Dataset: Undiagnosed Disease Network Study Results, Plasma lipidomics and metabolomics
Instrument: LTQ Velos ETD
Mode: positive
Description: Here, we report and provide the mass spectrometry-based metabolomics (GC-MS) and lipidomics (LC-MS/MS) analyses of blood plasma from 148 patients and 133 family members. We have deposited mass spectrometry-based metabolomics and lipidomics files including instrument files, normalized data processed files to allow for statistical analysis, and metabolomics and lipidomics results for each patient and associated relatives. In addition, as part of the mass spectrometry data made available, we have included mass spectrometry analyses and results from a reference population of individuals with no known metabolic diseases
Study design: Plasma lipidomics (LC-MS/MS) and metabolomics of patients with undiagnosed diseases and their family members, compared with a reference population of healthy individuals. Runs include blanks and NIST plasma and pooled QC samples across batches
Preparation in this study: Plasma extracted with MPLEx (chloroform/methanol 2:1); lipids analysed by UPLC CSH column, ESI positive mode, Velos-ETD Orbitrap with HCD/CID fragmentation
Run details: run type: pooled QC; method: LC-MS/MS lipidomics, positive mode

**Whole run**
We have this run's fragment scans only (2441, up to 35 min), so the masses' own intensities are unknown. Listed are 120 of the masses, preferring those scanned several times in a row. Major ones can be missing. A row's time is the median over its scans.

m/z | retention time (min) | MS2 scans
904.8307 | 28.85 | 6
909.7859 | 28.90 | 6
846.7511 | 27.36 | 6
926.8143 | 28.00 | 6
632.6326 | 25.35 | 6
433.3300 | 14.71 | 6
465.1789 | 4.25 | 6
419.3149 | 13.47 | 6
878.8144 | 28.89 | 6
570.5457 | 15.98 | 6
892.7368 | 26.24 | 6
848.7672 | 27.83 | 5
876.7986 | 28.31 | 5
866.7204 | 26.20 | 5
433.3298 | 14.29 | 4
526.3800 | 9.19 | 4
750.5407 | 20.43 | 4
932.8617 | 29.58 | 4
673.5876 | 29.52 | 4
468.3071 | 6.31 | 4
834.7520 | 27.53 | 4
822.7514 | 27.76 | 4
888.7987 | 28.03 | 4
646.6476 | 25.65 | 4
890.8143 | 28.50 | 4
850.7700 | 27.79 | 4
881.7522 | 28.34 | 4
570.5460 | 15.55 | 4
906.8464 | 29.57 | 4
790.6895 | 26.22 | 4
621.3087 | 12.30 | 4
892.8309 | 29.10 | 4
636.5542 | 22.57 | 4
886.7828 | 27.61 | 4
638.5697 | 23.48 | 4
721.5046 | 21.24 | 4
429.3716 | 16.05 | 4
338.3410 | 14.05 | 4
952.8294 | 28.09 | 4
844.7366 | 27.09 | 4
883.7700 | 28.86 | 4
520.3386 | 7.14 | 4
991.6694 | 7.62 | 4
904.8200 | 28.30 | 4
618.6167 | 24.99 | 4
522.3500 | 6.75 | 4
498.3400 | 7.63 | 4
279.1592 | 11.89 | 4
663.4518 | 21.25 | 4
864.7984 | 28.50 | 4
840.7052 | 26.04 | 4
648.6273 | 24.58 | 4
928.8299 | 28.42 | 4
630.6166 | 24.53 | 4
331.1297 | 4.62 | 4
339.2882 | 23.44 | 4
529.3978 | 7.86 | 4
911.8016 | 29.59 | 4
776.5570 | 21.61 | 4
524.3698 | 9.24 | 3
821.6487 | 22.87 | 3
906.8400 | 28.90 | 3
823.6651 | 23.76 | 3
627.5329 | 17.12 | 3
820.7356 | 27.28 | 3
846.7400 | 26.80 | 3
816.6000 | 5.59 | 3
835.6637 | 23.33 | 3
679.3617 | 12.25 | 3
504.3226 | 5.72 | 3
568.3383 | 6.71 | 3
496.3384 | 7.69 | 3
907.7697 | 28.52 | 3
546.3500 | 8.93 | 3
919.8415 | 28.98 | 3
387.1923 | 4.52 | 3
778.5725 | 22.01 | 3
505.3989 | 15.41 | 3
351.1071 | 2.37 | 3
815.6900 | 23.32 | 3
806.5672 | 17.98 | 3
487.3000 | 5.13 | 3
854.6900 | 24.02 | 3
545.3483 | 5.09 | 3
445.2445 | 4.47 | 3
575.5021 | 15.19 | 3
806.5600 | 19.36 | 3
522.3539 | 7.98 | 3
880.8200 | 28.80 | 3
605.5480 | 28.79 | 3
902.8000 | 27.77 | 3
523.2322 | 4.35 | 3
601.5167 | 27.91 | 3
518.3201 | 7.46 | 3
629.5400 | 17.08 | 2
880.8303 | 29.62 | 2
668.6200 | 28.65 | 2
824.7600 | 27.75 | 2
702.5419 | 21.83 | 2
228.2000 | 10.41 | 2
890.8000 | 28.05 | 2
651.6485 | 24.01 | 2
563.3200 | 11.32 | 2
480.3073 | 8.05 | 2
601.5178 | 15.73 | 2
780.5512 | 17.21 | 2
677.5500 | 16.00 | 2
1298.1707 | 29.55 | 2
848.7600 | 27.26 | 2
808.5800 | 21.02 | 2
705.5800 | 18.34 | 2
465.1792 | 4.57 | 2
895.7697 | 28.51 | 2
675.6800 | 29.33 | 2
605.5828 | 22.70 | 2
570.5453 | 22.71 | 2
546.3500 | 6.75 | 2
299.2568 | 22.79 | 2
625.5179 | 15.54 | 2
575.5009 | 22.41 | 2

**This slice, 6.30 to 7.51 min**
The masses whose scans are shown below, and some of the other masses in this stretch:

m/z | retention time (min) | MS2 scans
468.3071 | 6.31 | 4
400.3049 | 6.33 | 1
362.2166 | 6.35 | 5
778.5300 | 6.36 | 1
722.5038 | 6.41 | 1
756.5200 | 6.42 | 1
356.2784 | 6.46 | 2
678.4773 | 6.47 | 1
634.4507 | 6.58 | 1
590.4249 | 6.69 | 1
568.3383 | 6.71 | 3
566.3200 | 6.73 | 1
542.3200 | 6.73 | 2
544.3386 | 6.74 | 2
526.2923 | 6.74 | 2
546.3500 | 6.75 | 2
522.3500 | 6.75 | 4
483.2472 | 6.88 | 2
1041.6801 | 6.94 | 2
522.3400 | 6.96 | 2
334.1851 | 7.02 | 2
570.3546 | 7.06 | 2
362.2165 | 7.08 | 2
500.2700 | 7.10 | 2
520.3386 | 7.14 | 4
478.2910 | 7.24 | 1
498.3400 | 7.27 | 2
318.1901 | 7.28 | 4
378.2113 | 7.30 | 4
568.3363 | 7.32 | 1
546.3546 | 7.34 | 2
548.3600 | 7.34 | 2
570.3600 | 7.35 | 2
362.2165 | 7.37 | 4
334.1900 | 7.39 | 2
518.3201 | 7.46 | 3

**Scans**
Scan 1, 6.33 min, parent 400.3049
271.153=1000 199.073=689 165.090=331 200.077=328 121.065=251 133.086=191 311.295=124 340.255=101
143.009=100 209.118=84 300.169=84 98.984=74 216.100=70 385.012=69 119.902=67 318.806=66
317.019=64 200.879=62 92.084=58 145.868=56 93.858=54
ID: [M+NH4]+ of C22H38O5, probably Triton X-45(n=4), CC(C)(C)CC(C)(C)c1ccc(OCCOCCOCCOCCO)cc1. Estimated probability 0.70. Class: Benzene and substituted derivatives.
Possible structures for C22H38O5 [M+NH4]+ (probability): Triton X-45(n=4), CC(C)(C)CC(C)(C)c1ccc(OCCOCCOCCOCCO)cc1: 0.70; not listed: 0.30
Assigned peaks: m/z 121.065 C8H9O+; m/z 165.090 C10H13O2+; m/z 209.118 C12H17O3+; m/z 271.153 C14H23O5+ (piece *c1ccc(OCCOCCOCCOCCO)cc1)

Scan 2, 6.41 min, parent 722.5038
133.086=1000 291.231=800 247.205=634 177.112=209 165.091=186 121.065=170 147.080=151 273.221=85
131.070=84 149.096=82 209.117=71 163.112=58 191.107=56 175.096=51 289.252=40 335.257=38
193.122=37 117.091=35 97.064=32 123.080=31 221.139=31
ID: [M+NH4]+ of C37H68O12; a weak lead is CCCCCCCCCc1ccc(OCCOCCOCCOCCOCCOCCOCCOCCOCCOCCOCCO)cc1 or something close to it. Estimated probability 0.53.
Possible structures for C37H68O12 [M+NH4]+ (probability): CCCCCCCCCc1ccc(OCCOCCOCCOCCOCCOCCOCCOCCOCCOCCOCCO)cc1: 0.39; CCCCCCC(C)(C)c1ccc(OCCOCCOCCOCCOCCOCCOCCOCCOCCOCCOCCO)cc1: 0.05; CCC(C)CCC(CC)c1ccc(OCCOCCOCCOCCOCCOCCOCCOCCOCCOCCOCCO)cc1: 0.05; CCCCCC(C)(CC)c1ccc(OCCOCCOCCOCCOCCOCCOCCOCCOCCOCCOCCO)cc1: 0.04; not listed: 0.47
Assigned peaks: m/z 121.065 C8H9O+; m/z 131.070 C6H11O3+; m/z 133.086 C6H13O3+; m/z 147.080 C10H11O+; m/z 149.096 C10H13O+; m/z 163.112 C11H15O+; m/z 165.091 C10H13O2+; m/z 175.096 C8H15O4+; m/z 177.112 C8H17O4+; m/z 191.107 C12H15O2+; m/z 209.117 C12H17O3+; m/z 247.205 C17H27O+; m/z 273.221 C19H29O+; m/z 291.231 C19H31O2+

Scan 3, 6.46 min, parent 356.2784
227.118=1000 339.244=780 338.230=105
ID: Tentative composition C20H38NO4+. A better scan would help confirm this. Some main peaks are unassigned, so the spectrum may be mixed.

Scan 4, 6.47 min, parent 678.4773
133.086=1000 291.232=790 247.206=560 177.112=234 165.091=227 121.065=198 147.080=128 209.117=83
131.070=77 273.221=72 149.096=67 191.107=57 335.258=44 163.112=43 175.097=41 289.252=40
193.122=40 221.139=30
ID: [M+NH4]+ of C35H64O11; a weak lead is CCCCCCCCCc1ccc(OCCOCCOCCOCCOCCOCCOCCOCCOCCOCCO)cc1 or something close to it. Estimated probability 0.53. Class: Phenol ethers.
Possible structures for C35H64O11 [M+NH4]+ (probability): CCCCCCCCCc1ccc(OCCOCCOCCOCCOCCOCCOCCOCCOCCOCCO)cc1: 0.34; CC(C)CC(C)CC(C)c1ccc(OCCOCCOCCOCCOCCOCCOCCOCCOCCOCCO)cc1: 0.06; CCC(C)CCC(CC)c1ccc(OCCOCCOCCOCCOCCOCCOCCOCCOCCOCCO)cc1: 0.06; CCCCCCC(C)(C)c1ccc(OCCOCCOCCOCCOCCOCCOCCOCCOCCOCCO)cc1: 0.04; CC(C)CCCCCCc1ccc(OCCOCCOCCOCCOCCOCCOCCOCCOCCOCCO)cc1: 0.03; not listed: 0.47
Assigned peaks: m/z 121.065 C8H9O+; m/z 131.070 C6H11O3+; m/z 133.086 C6H13O3+; m/z 147.080 C10H11O+; m/z 149.096 C10H13O+; m/z 163.112 C11H15O+; m/z 165.091 C10H13O2+; m/z 175.097 C8H15O4+; m/z 177.112 C8H17O4+; m/z 191.107 C12H15O2+; m/z 209.117 C12H17O3+; m/z 247.206 C17H27O+; m/z 273.221 C19H29O+; m/z 289.252 C20H33O+; m/z 291.232 C19H31O2+; m/z 335.258 C21H35O3+

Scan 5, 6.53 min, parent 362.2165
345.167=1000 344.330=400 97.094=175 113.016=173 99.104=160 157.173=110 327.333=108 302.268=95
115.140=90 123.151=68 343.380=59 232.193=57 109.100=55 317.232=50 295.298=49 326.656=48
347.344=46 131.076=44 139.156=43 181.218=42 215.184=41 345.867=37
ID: Composition C17H32NO7+; not identified further. A better scan would help confirm this.

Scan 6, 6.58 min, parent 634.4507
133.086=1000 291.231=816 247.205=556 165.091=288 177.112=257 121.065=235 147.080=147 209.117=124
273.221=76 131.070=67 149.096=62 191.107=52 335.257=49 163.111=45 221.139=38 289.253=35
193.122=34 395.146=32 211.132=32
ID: Tentatively Nonoxynol-9, CCCCCCCCCc1ccc(OCCOCCOCCOCCOCCOCCOCCOCCOCCO)cc1 (C33H60O10, [M+NH4]+). Estimated probability 0.52.
Possible structures for C33H60O10 [M+NH4]+ (probability): Nonoxynol-9, CCCCCCCCCc1ccc(OCCOCCOCCOCCOCCOCCOCCOCCOCCO)cc1: 0.52; CCC(C)CCC(CC)c1ccc(OCCOCCOCCOCCOCCOCCOCCOCCOCCO)cc1: 0.07; CCC(C)CC(C)(CC)c1ccc(OCCOCCOCCOCCOCCOCCOCCOCCOCCO)cc1: 0.06; CCCCCCC(C)(C)c1ccc(OCCOCCOCCOCCOCCOCCOCCOCCOCCO)cc1: 0.05; not listed: 0.30
Assigned peaks: m/z 121.065 C8H9O+; m/z 131.070 C6H11O3+; m/z 133.086 C6H13O3+; m/z 147.080 C10H11O+; m/z 149.096 C10H13O+; m/z 163.111 C11H15O+; m/z 165.091 C10H13O2+; m/z 177.112 C8H17O4+; m/z 191.107 C12H15O2+; m/z 209.117 C12H17O3+; m/z 247.205 C17H27O+; m/z 273.221 C19H29O+; m/z 291.231 C19H31O2+; m/z 335.257 C21H35O3+

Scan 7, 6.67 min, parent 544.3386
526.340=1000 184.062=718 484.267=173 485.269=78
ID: Composition C28H51NO7P+; not identified further. A better scan would help confirm this. Some main peaks are unassigned, so the spectrum may be mixed.

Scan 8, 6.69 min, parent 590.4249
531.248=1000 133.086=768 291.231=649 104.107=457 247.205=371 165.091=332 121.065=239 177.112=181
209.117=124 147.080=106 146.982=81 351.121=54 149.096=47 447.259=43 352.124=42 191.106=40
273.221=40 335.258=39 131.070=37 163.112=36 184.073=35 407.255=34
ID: Composition C31H60NO9+; not identified further. Estimated probability 0.98.
Assigned peaks: m/z 121.065 C8H9O+; m/z 147.080 C10H11O+; m/z 149.096 C10H13O+; m/z 165.091 C10H13O2+; m/z 209.117 C12H17O3+; m/z 247.205 C17H27O+; m/z 291.231 C19H31O2+; m/z 447.259 C22H39O9+ loss of C9H21N

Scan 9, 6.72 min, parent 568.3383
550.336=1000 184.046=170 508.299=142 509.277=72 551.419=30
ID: Composition C30H51NO7P+; not identified further. A better scan would help confirm this. Some main peaks are unassigned, so the spectrum may be mixed.

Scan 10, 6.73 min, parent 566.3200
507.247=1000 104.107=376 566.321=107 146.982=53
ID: Likely the lipid LPC 20:4 (C28H50NO7P, [M+Na]+). Estimated probability 0.89.
Assigned peaks: m/z 104.107 C5H14NO+; m/z 146.982 C2H5NaO4P+; m/z 507.247 C25H41NaO7P+ loss of C3H9N; m/z 566.321 C28H50NNaO7P+ (precursor)

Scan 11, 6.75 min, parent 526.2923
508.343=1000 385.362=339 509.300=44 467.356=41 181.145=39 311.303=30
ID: Tentative composition C27H45NO7P+. A better scan would help confirm this.

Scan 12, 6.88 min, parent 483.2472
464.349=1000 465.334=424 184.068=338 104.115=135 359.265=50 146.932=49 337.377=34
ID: Tentative composition C23H41NaO7P+. Another ion of the same compound would help confirm this. Some main peaks are unassigned, so the spectrum may be mixed.

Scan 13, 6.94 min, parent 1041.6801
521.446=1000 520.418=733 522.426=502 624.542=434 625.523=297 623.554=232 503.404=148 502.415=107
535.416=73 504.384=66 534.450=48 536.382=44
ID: Tentative composition C52H101N2O14P2+. The selected precursor is its M+2 isotope peak.

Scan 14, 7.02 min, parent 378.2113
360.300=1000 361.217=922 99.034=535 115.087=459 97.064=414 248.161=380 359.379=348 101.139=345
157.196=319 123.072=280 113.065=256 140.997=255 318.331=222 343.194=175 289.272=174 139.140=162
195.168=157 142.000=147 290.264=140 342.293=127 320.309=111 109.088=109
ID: No confident formula. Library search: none.

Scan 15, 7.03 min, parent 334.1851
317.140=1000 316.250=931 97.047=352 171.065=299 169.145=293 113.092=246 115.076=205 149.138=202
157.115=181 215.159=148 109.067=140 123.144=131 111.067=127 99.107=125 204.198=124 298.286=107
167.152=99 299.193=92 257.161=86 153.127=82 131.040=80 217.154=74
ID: Composition C15H28NO7+; not identified further. A better scan would help confirm this.

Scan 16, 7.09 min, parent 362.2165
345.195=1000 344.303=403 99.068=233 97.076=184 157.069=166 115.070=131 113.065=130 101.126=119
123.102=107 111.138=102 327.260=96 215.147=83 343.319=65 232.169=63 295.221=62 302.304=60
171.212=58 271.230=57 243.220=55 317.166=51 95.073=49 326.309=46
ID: Composition C17H32NO7+; not identified further. A better scan would help confirm this.

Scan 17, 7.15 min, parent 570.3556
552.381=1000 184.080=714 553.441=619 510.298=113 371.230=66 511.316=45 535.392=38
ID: Tentative composition C30H53NO7P+. A better scan would help confirm this. Some main peaks are unassigned, so the spectrum may be mixed.

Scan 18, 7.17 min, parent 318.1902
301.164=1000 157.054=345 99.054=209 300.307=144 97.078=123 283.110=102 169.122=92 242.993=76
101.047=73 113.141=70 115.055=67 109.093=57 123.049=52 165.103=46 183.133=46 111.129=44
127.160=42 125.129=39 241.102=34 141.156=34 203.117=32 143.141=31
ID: Tentative composition C15H28NO6+. Estimated probability 0.77.
Assigned peaks: m/z 115.055 C9H7+; m/z 169.122 C10H17O2+ loss of C5H11NO4; m/z 301.164 C15H25O6+ loss of NH3

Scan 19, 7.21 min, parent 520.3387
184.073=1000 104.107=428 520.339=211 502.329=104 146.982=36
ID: Ion C26H51NO7P+, likely [M+H]+ of C26H50NO7P; structure open. Estimated probability 0.97.
Assigned peaks: m/z 104.107 C5H14NO+; m/z 184.073 C5H15NO4P+; m/z 502.329 C26H49NO6P+ loss of H2O; m/z 520.339 C26H51NO7P+ (precursor)

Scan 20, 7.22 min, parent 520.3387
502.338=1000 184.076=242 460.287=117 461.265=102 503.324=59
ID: Tentative composition C26H51NO7P+. A better scan would help confirm this. Some main peaks are unassigned, so the spectrum may be mixed.

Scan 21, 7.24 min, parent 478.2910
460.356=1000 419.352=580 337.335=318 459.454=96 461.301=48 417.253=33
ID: Composition C23H45NO7P+; not identified further. A better scan would help confirm this.

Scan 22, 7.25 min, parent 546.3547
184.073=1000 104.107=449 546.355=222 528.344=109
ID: [M+H]+ of LPC 20:3, C28H52NO7P (rule-based lipid annotation). The chain is known only by its carbons and double bonds.
Assigned peaks: m/z 104.107 C5H14NO+; m/z 184.073 C5H15NO4P+; m/z 528.344 C28H51NO6P+ loss of H2O; m/z 546.355 C28H53NO7P+ (precursor)

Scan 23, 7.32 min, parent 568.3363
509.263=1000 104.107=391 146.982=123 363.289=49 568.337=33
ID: Comes out with scan 22, and the two masses fit one molecule, C28H52NO7P, as [M+H]+ there and [M+Na]+ here. So this ion is probably C28H52NNaO7P+.
Assigned peaks: m/z 104.107 C5H14NO+; m/z 146.982 C2H5NaO4P+; m/z 363.289 C23H39O3+; m/z 509.263 C25H43NaO7P+ loss of C3H9N; m/z 568.337 C28H52NNaO7P+ (precursor)

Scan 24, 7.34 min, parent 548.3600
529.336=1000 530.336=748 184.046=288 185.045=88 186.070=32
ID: Tentative composition C28H53NO7P+. The selected precursor is its M+2 isotope peak.

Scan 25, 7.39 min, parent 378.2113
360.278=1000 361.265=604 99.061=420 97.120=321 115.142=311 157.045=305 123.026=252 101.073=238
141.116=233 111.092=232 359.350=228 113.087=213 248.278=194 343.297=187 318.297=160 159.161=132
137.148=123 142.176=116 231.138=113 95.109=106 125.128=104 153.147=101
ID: Small ions: 159.161 C7H19N4+, 111.092 C6H11N2+. No confident formula. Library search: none.

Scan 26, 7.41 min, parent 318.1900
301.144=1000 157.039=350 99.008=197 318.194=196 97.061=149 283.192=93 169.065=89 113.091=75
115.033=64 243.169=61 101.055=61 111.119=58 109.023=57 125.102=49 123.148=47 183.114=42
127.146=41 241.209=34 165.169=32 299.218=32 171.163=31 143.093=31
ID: Composition C15H28NO6+; not identified further. A better scan would help confirm this. Some main peaks are unassigned, so the spectrum may be mixed.

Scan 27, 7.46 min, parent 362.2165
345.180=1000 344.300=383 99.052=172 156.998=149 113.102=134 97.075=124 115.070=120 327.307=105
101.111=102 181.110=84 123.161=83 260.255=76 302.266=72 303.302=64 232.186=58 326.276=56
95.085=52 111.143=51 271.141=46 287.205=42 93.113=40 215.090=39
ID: Composition C17H32NO7+; not identified further. A better scan would help confirm this.

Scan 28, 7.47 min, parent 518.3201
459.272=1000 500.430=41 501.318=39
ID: Tentative composition C24H50NNaO7P+. Estimated probability 0.62.

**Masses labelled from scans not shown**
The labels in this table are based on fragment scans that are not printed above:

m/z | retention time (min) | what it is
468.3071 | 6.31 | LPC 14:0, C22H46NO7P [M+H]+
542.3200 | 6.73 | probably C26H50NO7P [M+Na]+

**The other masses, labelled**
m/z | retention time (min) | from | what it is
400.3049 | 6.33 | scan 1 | likely Triton X-45(n=4), C22H38O5 [M+NH4]+, usually a lab contaminant
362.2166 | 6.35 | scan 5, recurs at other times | probably C17H32NO7+ (perhaps background, or a peak's tail)
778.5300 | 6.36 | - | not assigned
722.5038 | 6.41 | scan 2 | tentatively CCCCCCCCCc1ccc(OCCOCCOCCOCCOCCOCCOCCOCCOCCOCCOCCO)cc1 or an isomer, C37H68O12 [M+NH4]+, usually a lab contaminant
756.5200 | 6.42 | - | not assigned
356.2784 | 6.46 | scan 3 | tentatively C20H38NO4+ (the spectrum may be mixed), in a PEG-type series, so probably a contaminant
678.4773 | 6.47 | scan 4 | tentatively CCCCCCCCCc1ccc(OCCOCCOCCOCCOCCOCCOCCOCCOCCOCCO)cc1 or an isomer, C35H64O11 [M+NH4]+, usually a lab contaminant
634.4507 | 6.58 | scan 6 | tentatively Nonoxynol-9, C33H60O10 [M+NH4]+, usually a lab contaminant
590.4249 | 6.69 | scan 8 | C31H60NO9+
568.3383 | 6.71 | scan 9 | probably C30H51NO7P+ (the spectrum may be mixed)
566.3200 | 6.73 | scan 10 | likely LPC 20:4, C28H50NO7P [M+Na]+
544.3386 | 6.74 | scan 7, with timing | probably [M+H]+ of the molecule that gives 566.3200 (likely LPC 20:4)
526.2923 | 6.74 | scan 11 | tentatively C27H45NO7P+
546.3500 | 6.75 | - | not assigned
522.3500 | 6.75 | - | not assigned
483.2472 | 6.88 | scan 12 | tentatively C23H41NaO7P+ (the spectrum may be mixed)
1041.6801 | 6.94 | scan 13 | perhaps an isotope peak of C52H101N2O14P2+
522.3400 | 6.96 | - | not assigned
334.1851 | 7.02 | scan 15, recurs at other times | probably C15H28NO7+ (perhaps background, or a peak's tail)
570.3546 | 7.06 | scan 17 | tentatively C30H53NO7P+ (the spectrum may be mixed)
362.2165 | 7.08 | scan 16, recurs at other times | probably C17H32NO7+ (perhaps background, or a peak's tail)
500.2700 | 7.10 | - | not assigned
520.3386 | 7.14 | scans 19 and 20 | probably C26H50NO7P [M+H]+
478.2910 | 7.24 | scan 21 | probably C23H45NO7P+
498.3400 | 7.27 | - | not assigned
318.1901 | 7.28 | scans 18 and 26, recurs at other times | tentatively C15H28NO6+ (perhaps background, or a peak's tail)
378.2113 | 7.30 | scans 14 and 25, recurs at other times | not assigned (perhaps background, or a peak's tail)
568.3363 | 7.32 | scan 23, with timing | probably [M+Na]+ of the molecule that gives 546.3546 (LPC 20:3)
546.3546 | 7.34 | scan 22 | LPC 20:3, C28H52NO7P [M+H]+
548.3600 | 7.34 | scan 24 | perhaps an isotope peak of C28H53NO7P+
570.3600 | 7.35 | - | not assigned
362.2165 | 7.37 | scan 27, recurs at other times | probably C17H32NO7+ (perhaps background, or a peak's tail)
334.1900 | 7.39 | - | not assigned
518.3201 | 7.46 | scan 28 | tentatively C24H50NNaO7P+

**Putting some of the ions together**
- At 6.73 min, 2 masses probably come from one molecule, likely LPC 20:4 (C28H50NO7P): 566.3200 [M+Na]+ and 544.3386 [M+H]+.
- At 7.34 min, 2 masses probably come from one molecule, LPC 20:3 (C28H52NO7P): 546.3546 [M+H]+ and 568.3363 [M+Na]+.